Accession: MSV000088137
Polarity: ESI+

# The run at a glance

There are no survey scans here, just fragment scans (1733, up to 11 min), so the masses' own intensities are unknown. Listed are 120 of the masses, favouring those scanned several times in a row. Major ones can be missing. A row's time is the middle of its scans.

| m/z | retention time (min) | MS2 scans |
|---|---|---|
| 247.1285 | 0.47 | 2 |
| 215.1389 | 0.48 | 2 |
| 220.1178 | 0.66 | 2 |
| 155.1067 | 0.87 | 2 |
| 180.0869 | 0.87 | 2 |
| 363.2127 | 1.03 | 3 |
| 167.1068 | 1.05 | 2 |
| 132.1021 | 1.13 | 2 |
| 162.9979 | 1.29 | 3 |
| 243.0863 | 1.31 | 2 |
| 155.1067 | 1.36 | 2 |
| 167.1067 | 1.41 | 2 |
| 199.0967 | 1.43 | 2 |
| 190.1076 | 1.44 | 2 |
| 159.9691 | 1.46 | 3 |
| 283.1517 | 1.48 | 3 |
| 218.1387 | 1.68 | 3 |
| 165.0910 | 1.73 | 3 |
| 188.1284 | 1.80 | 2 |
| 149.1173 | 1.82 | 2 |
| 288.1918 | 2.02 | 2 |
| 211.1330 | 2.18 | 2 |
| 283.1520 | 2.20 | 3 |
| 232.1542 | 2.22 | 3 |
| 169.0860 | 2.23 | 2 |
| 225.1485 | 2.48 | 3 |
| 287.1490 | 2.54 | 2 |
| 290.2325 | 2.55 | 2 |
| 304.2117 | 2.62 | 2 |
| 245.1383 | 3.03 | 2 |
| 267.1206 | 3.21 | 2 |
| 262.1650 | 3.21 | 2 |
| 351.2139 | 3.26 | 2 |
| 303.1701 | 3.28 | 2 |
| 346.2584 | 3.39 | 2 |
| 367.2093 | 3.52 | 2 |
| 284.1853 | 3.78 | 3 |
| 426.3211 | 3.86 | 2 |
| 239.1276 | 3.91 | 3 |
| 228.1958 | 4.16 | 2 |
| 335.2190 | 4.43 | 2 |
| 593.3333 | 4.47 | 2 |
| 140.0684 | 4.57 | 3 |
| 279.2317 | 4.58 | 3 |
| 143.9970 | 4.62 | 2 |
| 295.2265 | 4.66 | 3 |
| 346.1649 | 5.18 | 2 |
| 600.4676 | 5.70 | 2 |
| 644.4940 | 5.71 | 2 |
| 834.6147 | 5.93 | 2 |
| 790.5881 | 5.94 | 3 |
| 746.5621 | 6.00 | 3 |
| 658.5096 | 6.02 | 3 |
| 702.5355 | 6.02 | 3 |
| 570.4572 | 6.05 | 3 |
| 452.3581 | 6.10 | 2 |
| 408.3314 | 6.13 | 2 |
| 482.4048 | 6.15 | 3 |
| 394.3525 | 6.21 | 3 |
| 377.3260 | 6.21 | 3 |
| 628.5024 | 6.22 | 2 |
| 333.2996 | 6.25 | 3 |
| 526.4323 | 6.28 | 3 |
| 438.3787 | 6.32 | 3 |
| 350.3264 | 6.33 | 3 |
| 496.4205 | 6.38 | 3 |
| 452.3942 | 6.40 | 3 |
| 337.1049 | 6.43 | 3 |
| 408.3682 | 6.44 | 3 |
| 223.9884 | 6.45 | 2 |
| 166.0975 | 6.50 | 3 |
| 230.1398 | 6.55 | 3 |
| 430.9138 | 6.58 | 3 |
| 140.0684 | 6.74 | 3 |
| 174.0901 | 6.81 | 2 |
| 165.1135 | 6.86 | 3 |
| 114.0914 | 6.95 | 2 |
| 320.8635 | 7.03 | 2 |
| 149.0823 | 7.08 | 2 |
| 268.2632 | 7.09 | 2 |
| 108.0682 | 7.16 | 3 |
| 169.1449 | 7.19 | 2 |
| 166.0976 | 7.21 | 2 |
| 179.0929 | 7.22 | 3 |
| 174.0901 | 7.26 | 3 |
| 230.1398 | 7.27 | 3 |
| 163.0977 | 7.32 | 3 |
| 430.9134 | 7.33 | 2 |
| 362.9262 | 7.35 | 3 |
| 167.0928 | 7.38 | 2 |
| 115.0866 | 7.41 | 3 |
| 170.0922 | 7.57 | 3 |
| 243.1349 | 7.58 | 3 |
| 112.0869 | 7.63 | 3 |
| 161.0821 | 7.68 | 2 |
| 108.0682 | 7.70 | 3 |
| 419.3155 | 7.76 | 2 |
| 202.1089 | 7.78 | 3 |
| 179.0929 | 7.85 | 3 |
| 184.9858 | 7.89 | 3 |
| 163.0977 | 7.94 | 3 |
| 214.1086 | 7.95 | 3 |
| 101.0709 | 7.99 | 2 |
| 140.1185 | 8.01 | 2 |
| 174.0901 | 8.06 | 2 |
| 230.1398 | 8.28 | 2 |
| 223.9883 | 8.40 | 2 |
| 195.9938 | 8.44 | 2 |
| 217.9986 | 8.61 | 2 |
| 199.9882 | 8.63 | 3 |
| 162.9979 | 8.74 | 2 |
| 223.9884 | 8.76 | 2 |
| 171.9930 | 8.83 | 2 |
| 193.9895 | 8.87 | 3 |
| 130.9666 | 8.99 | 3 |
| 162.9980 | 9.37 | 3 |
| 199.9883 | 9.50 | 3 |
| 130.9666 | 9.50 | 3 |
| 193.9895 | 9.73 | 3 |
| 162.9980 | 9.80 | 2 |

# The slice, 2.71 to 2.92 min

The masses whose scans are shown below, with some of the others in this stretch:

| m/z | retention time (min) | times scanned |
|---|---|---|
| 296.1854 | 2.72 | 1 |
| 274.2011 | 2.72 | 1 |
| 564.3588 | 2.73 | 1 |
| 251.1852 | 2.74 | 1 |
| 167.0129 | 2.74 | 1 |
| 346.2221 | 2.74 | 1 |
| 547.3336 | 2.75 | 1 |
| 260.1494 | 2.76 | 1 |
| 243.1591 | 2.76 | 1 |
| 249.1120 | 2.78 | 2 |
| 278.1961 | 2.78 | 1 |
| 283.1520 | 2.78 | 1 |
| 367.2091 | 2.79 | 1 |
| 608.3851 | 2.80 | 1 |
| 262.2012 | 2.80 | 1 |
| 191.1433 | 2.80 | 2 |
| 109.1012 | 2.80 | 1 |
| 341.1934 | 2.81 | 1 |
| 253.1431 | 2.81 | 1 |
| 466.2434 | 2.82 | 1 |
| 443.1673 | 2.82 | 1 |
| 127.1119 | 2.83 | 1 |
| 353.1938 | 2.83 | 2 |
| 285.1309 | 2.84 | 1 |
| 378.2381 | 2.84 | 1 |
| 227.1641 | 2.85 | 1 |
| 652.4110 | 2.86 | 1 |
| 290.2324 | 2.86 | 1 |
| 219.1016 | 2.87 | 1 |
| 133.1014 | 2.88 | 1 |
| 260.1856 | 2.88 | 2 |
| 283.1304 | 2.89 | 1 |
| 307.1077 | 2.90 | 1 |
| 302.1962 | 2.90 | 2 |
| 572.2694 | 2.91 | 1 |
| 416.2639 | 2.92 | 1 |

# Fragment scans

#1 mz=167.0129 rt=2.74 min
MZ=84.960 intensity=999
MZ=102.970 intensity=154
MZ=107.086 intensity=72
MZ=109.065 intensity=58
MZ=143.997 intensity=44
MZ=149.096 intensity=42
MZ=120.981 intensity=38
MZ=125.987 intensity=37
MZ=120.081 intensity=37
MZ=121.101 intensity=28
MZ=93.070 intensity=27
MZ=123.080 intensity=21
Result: Probably not a sample metabolite as such: calcium adduct ion, CaC5H7N2O2+.

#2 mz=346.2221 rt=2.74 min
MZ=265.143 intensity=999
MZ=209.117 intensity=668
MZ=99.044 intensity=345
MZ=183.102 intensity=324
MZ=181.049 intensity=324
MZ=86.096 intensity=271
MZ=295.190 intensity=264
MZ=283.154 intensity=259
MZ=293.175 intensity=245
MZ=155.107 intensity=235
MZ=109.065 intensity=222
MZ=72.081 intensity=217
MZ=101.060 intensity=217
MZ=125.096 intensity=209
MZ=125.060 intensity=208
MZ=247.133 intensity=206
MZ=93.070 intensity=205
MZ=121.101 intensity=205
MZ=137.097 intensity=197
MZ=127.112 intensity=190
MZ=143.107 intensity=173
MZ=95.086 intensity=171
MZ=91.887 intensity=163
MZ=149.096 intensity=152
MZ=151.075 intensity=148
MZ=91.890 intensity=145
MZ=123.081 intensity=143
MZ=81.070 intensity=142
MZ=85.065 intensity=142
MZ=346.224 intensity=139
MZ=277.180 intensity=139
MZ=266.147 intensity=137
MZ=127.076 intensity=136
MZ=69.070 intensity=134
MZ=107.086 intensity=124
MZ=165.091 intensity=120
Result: Best ion formula, uncertain: C17H32NO6+.
Peak formulas, by exact mass:
  346.224: C17H32NO6+ precursor
  293.175: C17H25O4+
  283.154: C15H23O5+
  265.143: C15H21O4+
  247.133: C15H19O3+
  183.102: C10H15O3+
  181.049: C9H9O4+
  165.091: C10H13O2+
  155.107: C9H15O2+
  151.075: C9H11O2+
  149.096: C10H13O+
  143.107: C8H15O2+
  137.097: C9H13O+
  127.112: C8H15O+
  127.076: C7H11O2+
  125.096: C8H13O+
  125.060: C7H9O2+
  123.081: C8H11O+
  121.101: C9H13+
  109.065: C7H9O+
  107.086: C8H11+
  101.060: C5H9O2+
  99.044: C5H7O2+
  95.086: C7H11+
  93.070: C7H9+
  85.065: C5H9O+
  81.070: C6H9+
  69.070: C5H9+

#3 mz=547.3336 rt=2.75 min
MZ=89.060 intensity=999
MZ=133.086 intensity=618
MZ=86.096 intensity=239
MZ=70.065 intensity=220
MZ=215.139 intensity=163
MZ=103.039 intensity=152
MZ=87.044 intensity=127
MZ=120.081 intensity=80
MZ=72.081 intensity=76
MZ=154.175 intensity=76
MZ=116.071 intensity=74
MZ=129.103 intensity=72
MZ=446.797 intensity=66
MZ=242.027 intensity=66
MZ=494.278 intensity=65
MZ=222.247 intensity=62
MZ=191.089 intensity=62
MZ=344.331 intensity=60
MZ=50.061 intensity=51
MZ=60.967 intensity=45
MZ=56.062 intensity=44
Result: Fragments with one fitting formula: 133.086 C6H13O3+, 129.103 C6H13N2O+, 120.081 C8H10N+, 116.071 C5H10NO2+, 103.039 C4H7O3+, 89.060 C4H9O2+, 87.044 C4H7O2+, 86.096 C5H12N+, 72.081 C4H10N+, 70.065 C4H8N+. No formula scored well. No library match.

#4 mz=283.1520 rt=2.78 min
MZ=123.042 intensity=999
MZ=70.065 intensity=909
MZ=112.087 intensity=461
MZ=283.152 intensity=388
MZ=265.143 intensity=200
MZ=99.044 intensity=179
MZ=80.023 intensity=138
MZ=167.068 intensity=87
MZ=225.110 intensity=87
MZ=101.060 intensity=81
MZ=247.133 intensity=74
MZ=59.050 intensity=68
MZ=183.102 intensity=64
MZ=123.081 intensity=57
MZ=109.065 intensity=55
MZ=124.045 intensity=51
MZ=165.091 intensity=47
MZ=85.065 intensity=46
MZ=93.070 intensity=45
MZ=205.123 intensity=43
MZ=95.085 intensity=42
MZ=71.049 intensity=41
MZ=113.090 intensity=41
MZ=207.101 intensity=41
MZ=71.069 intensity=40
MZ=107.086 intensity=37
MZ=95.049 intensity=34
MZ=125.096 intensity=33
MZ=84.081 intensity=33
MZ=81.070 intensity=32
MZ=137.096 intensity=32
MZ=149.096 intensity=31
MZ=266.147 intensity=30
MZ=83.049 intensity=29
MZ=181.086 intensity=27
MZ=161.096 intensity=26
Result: Fragments with one fitting formula: 112.087 C5H10N3+, 101.060 C5H9O2+, 99.044 C5H7O2+, 70.065 C4H8N+, 59.050 C3H7O+. No formula scored well. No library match.

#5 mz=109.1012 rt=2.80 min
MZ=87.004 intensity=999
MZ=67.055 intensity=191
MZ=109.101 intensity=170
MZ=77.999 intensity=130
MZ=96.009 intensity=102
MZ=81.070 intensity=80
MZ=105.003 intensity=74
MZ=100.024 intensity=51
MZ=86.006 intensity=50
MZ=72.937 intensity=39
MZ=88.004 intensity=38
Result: Composition C8H13+; not identified further. A better scan would help confirm this. Much of the strong signal is not assigned to this ion.

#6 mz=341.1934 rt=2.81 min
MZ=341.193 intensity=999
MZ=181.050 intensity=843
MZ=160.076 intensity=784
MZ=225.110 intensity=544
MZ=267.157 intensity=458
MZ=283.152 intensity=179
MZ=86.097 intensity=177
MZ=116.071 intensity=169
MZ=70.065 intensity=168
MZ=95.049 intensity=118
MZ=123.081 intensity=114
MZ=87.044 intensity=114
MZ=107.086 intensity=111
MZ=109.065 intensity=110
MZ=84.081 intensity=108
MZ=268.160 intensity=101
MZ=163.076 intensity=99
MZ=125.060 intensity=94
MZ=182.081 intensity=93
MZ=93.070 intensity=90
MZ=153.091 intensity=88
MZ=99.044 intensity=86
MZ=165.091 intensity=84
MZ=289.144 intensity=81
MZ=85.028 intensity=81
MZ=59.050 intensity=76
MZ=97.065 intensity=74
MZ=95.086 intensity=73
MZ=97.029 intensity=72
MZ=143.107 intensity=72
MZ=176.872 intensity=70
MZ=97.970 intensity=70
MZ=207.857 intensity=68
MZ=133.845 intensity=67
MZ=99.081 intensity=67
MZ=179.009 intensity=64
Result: Fragments with one fitting formula: 125.060 C7H9O2+, 123.081 C8H11O+, 116.071 C5H10NO2+, 109.065 C7H9O+, 107.086 C8H11+, 99.081 C6H11O+, 99.044 C5H7O2+, 97.065 C6H9O+, 97.029 C5H5O2+, 95.086 C7H11+, 95.049 C6H7O+, 93.070 C7H9+, 87.044 C4H7O2+, 86.097 C5H12N+, 85.028 C4H5O2+, 84.081 C5H10N+, 70.065 C4H8N+, 59.050 C3H7O+. No formula scored well. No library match.

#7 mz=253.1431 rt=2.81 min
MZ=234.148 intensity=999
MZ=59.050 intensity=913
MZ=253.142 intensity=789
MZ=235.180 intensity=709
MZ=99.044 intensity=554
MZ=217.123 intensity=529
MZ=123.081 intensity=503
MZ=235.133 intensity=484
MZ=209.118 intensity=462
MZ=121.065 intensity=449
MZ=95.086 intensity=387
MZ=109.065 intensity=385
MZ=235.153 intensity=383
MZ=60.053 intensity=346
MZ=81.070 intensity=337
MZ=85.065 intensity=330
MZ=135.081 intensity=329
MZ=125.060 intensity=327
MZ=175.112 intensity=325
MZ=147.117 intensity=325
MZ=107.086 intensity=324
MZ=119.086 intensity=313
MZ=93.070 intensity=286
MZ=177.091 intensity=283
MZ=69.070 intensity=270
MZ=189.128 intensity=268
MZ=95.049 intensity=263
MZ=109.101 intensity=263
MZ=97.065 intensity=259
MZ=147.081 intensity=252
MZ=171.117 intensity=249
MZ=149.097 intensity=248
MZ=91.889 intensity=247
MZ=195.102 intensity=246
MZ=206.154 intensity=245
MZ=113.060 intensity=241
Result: Composition C14H21O4+; not identified further.
Peak formulas, by exact mass:
  253.142: C14H21O4+ precursor
  235.133: C14H19O3+
  217.123: C14H17O2+
  209.118: C12H17O3+
  195.102: C11H15O3+
  189.128: C13H17O+
  177.091: C11H13O2+
  175.112: C12H15O+
  171.117: C13H15+
  149.097: C10H13O+
  147.117: C11H15+
  147.081: C10H11O+
  135.081: C9H11O+
  125.060: C7H9O2+
  123.081: C8H11O+
  121.065: C8H9O+
  119.086: C9H11+
  113.060: C6H9O2+
  109.101: C8H13+
  109.065: C7H9O+
  107.086: C8H11+
  99.044: C5H7O2+
  97.065: C6H9O+
  95.086: C7H11+
  95.049: C6H7O+
  93.070: C7H9+
  85.065: C5H9O+
  81.070: C6H9+
  69.070: C5H9+
  59.050: C3H7O+

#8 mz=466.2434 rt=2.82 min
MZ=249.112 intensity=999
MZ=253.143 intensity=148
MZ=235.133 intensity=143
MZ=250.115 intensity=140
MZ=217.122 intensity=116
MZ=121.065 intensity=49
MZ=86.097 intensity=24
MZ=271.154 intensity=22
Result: Best ion formula, uncertain: C24H36NO8+.
Peak formulas, by exact mass:
  253.143: C14H21O4+
  249.112: C14H17O4+
  235.133: C14H19O3+
  217.122: C14H17O2+
  121.065: C8H9O+

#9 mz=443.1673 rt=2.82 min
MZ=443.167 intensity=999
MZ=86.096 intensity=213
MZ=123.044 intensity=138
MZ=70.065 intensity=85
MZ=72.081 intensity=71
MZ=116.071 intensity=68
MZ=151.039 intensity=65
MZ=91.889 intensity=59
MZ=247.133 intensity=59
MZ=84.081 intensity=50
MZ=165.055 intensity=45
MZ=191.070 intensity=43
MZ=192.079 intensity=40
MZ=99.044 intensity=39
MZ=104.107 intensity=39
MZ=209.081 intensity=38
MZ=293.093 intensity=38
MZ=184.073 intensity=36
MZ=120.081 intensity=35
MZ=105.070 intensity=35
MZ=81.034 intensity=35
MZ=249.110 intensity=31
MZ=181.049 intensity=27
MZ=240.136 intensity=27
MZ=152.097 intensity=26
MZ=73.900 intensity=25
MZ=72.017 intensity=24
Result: Fragments with one fitting formula: 123.044 C7H7O2+, 120.081 C8H10N+, 116.071 C5H10NO2+, 105.070 C8H9+, 104.107 C5H14NO+, 99.044 C5H7O2+, 86.096 C5H12N+, 84.081 C5H10N+, 81.034 C5H5O+, 72.081 C4H10N+, 70.065 C4H8N+. No formula scored well. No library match.

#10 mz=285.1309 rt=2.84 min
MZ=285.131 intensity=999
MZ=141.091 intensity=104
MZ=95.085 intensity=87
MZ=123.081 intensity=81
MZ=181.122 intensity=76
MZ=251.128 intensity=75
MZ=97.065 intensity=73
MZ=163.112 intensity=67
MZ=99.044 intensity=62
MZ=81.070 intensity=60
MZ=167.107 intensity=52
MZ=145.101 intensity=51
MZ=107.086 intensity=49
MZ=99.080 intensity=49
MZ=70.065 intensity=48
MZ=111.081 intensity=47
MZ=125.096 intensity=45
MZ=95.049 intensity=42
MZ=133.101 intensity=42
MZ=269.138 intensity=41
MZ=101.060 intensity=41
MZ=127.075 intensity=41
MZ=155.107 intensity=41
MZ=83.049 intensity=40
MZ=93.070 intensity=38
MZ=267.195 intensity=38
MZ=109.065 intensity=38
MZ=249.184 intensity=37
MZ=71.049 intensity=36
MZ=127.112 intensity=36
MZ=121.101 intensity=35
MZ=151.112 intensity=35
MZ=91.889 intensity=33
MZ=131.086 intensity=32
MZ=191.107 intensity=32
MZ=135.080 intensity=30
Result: Fragments with one fitting formula: 155.107 C9H15O2+, 145.101 C11H13+, 141.091 C8H13O2+, 135.080 C9H11O+, 133.101 C10H13+, 131.086 C10H11+, 127.112 C8H15O+, 127.075 C7H11O2+, 125.096 C8H13O+, 123.081 C8H11O+, 121.101 C9H13+, 111.081 C7H11O+, 109.065 C7H9O+, 107.086 C8H11+, 101.060 C5H9O2+, 99.080 C6H11O+, 99.044 C5H7O2+, 97.065 C6H9O+, 95.085 C7H11+, 95.049 C6H7O+, 93.070 C7H9+, 83.049 C5H7O+, 81.070 C6H9+, 71.049 C4H7O+, 70.065 C4H8N+. No formula scored well. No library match.

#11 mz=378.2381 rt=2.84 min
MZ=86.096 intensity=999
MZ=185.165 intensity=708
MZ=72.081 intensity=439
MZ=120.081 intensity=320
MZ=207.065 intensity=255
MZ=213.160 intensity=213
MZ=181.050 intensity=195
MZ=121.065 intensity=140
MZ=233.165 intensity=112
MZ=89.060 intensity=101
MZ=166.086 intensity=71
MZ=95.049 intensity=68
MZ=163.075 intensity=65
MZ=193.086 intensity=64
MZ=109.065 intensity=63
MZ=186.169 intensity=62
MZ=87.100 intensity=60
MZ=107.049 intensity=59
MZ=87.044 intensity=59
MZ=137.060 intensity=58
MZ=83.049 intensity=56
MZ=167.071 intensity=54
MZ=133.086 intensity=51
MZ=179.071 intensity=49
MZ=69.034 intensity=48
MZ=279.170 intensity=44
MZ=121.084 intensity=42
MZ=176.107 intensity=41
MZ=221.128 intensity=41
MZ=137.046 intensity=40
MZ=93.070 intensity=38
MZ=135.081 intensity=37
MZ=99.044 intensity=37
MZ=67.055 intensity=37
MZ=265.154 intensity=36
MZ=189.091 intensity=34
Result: Likely formula C20H31N3O4 ([M+H]+, ion C20H32N3O4+).
Peak formulas, by exact mass:
  279.170: C15H23N2O3+
  233.165: C14H21N2O+
  221.128: C12H17N2O2+
  213.160: C11H21N2O2+
  207.065: C11H11O4+
  193.086: C11H13O3+
  185.165: C10H21N2O+
  181.050: C9H9O4+
  179.071: C10H11O3+
  176.107: C11H14NO+
  167.071: C9H11O3+
  166.086: C9H12NO2+
  163.075: C10H11O2+
  137.060: C8H9O2+
  121.065: C8H9O+
  120.081: C8H10N+
  109.065: C7H9O+
  107.049: C7H7O+
  95.049: C6H7O+
  87.044: C4H7O2+
  86.096: C5H12N+
  83.049: C5H7O+
  72.081: C4H10N+
  69.034: C4H5O+
Possible structures for C20H31N3O4 [M+H]+ (probability):
  19% Val-Leu-Phe, CC(C)CC(NC(=O)C(N)C(C)C)C(=O)NC(Cc1ccccc1)C(=O)O
  8% Val-Ile-Phe, CCC(C)C(NC(=O)C(N)C(C)C)C(=O)NC(Cc1ccccc1)C(=O)O
  73% other

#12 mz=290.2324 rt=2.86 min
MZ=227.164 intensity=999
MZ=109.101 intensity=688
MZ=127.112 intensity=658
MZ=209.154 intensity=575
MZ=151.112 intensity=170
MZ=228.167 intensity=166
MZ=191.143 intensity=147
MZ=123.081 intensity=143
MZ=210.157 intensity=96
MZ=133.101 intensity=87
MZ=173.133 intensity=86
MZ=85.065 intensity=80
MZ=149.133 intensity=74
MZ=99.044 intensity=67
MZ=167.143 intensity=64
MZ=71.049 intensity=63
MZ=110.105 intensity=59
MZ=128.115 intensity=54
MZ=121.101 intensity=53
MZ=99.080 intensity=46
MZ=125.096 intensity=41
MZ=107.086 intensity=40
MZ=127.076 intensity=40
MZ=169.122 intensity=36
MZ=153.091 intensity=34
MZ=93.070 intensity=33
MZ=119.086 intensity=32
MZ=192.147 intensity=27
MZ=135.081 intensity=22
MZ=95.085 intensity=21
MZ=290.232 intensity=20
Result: Likely formula C15H28O4 ([M+NH4]+, ion C15H32NO4+).
Peak formulas, by exact mass:
  290.232: C15H32NO4+ precursor
  227.164: C13H23O3+
  209.154: C13H21O2+
  191.143: C13H19O+
  173.133: C13H17+
  151.112: C10H15O+
  149.133: C11H17+
  133.101: C10H13+
  127.112: C8H15O+
  127.076: C7H11O2+
  125.096: C8H13O+
  123.081: C8H11O+
  121.101: C9H13+
  109.101: C8H13+
  107.086: C8H11+
  99.080: C6H11O+
  99.044: C5H7O2+
  85.065: C5H9O+
  71.049: C4H7O+

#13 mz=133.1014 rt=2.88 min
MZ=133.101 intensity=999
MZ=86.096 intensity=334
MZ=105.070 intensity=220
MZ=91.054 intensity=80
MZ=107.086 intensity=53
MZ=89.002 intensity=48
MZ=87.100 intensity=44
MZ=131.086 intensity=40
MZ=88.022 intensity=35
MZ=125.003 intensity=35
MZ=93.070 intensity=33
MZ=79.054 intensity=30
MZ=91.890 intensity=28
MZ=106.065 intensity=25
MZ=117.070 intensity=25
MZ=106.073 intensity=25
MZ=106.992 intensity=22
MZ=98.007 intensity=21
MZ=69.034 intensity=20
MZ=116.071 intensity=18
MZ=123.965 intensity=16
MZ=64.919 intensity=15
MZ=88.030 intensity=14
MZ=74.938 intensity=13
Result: Neutral losses: C2H4 to 105.070, C3H6 to 91.054. Fragments with one fitting formula: 131.086 C10H11+, 117.070 C9H9+, 107.086 C8H11+, 105.070 C8H9+, 93.070 C7H9+, 91.054 C7H7+, 79.054 C6H7+. No formula scored well. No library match.

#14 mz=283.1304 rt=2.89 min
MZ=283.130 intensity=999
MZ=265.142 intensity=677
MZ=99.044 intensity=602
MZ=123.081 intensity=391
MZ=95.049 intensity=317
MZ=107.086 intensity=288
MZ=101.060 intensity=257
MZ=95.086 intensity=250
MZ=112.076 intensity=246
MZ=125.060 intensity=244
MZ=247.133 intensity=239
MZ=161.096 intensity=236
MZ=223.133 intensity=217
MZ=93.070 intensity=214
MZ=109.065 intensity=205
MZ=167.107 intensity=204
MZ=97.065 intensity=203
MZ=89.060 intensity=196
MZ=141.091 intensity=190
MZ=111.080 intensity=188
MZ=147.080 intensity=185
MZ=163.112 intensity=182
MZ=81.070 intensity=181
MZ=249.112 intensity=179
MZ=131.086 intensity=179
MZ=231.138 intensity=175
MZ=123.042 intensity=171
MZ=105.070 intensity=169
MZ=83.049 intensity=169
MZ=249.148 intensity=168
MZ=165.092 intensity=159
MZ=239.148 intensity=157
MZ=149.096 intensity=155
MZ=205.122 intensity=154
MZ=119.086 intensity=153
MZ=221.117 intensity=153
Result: Fragments with one fitting formula: 167.107 C10H15O2+, 165.092 C10H13O2+, 163.112 C11H15O+, 161.096 C11H13O+, 149.096 C10H13O+, 141.091 C8H13O2+, 131.086 C10H11+, 125.060 C7H9O2+, 123.081 C8H11O+, 119.086 C9H11+, 112.076 C6H10NO+, 111.080 C7H11O+, 109.065 C7H9O+, 107.086 C8H11+, 105.070 C8H9+, 101.060 C5H9O2+, 99.044 C5H7O2+, 97.065 C6H9O+, 95.086 C7H11+, 95.049 C6H7O+, 93.070 C7H9+, 89.060 C4H9O2+, 83.049 C5H7O+, 81.070 C6H9+. No formula scored well. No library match.

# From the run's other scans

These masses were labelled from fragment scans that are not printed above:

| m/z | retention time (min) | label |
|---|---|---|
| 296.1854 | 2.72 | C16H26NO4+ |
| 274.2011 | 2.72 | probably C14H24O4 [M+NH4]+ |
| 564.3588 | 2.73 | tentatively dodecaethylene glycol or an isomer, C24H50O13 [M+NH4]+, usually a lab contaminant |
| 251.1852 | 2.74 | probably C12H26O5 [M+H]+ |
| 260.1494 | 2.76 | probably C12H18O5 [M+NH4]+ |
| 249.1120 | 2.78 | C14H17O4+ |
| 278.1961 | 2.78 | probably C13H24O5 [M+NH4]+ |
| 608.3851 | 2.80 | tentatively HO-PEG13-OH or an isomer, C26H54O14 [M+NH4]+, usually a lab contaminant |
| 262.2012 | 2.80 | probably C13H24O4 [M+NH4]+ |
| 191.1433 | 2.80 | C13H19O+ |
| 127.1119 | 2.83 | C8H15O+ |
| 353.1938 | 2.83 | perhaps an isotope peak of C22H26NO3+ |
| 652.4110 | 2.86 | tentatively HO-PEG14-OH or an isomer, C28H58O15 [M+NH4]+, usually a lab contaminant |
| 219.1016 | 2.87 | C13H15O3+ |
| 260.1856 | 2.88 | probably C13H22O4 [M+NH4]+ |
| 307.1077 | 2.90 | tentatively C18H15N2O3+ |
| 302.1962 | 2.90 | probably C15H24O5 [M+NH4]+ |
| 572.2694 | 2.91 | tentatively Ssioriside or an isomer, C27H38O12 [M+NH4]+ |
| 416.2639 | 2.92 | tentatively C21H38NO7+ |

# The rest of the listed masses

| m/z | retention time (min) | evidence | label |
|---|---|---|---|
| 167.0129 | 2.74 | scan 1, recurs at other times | probably a calcium adduct ion (perhaps background, or a peak's tail) |
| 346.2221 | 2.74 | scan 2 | tentatively C17H32NO6+ |
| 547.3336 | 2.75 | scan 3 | unassigned |
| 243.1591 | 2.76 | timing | probably [M+H-H2O]+ of the molecule that gives 278.1961 (C13H24O5) |
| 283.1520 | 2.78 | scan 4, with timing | probably [M+Na]+ of the molecule that gives 278.1961 (C13H24O5) |
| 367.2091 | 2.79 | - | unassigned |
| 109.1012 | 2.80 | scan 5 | probably C8H13+ (the spectrum may be mixed) |
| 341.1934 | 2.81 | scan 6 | unassigned |
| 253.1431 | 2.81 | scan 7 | C14H21O4+ |
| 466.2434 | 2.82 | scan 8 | tentatively C24H36NO8+ |
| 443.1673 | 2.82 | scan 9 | unassigned |
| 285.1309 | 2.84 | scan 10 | unassigned |
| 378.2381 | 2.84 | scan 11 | probably C20H31N3O4 [M+H]+ |
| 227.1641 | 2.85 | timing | probably [M+H-H2O]+ of the molecule that gives 262.2012 (C13H24O4) |
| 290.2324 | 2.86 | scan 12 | probably C15H28O4 [M+NH4]+ |
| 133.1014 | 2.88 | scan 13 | unassigned |
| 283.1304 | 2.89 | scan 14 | unassigned |

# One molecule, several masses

- At 2.78 min, 3 masses probably come from one molecule, C13H24O5: 278.1961 [M+NH4]+, 283.1520 [M+Na]+ and 243.1591 [M+H-H2O]+.
- At 2.80 min, 2 masses probably come from one molecule, C13H24O4: 262.2012 [M+NH4]+ and 227.1641 [M+H-H2O]+.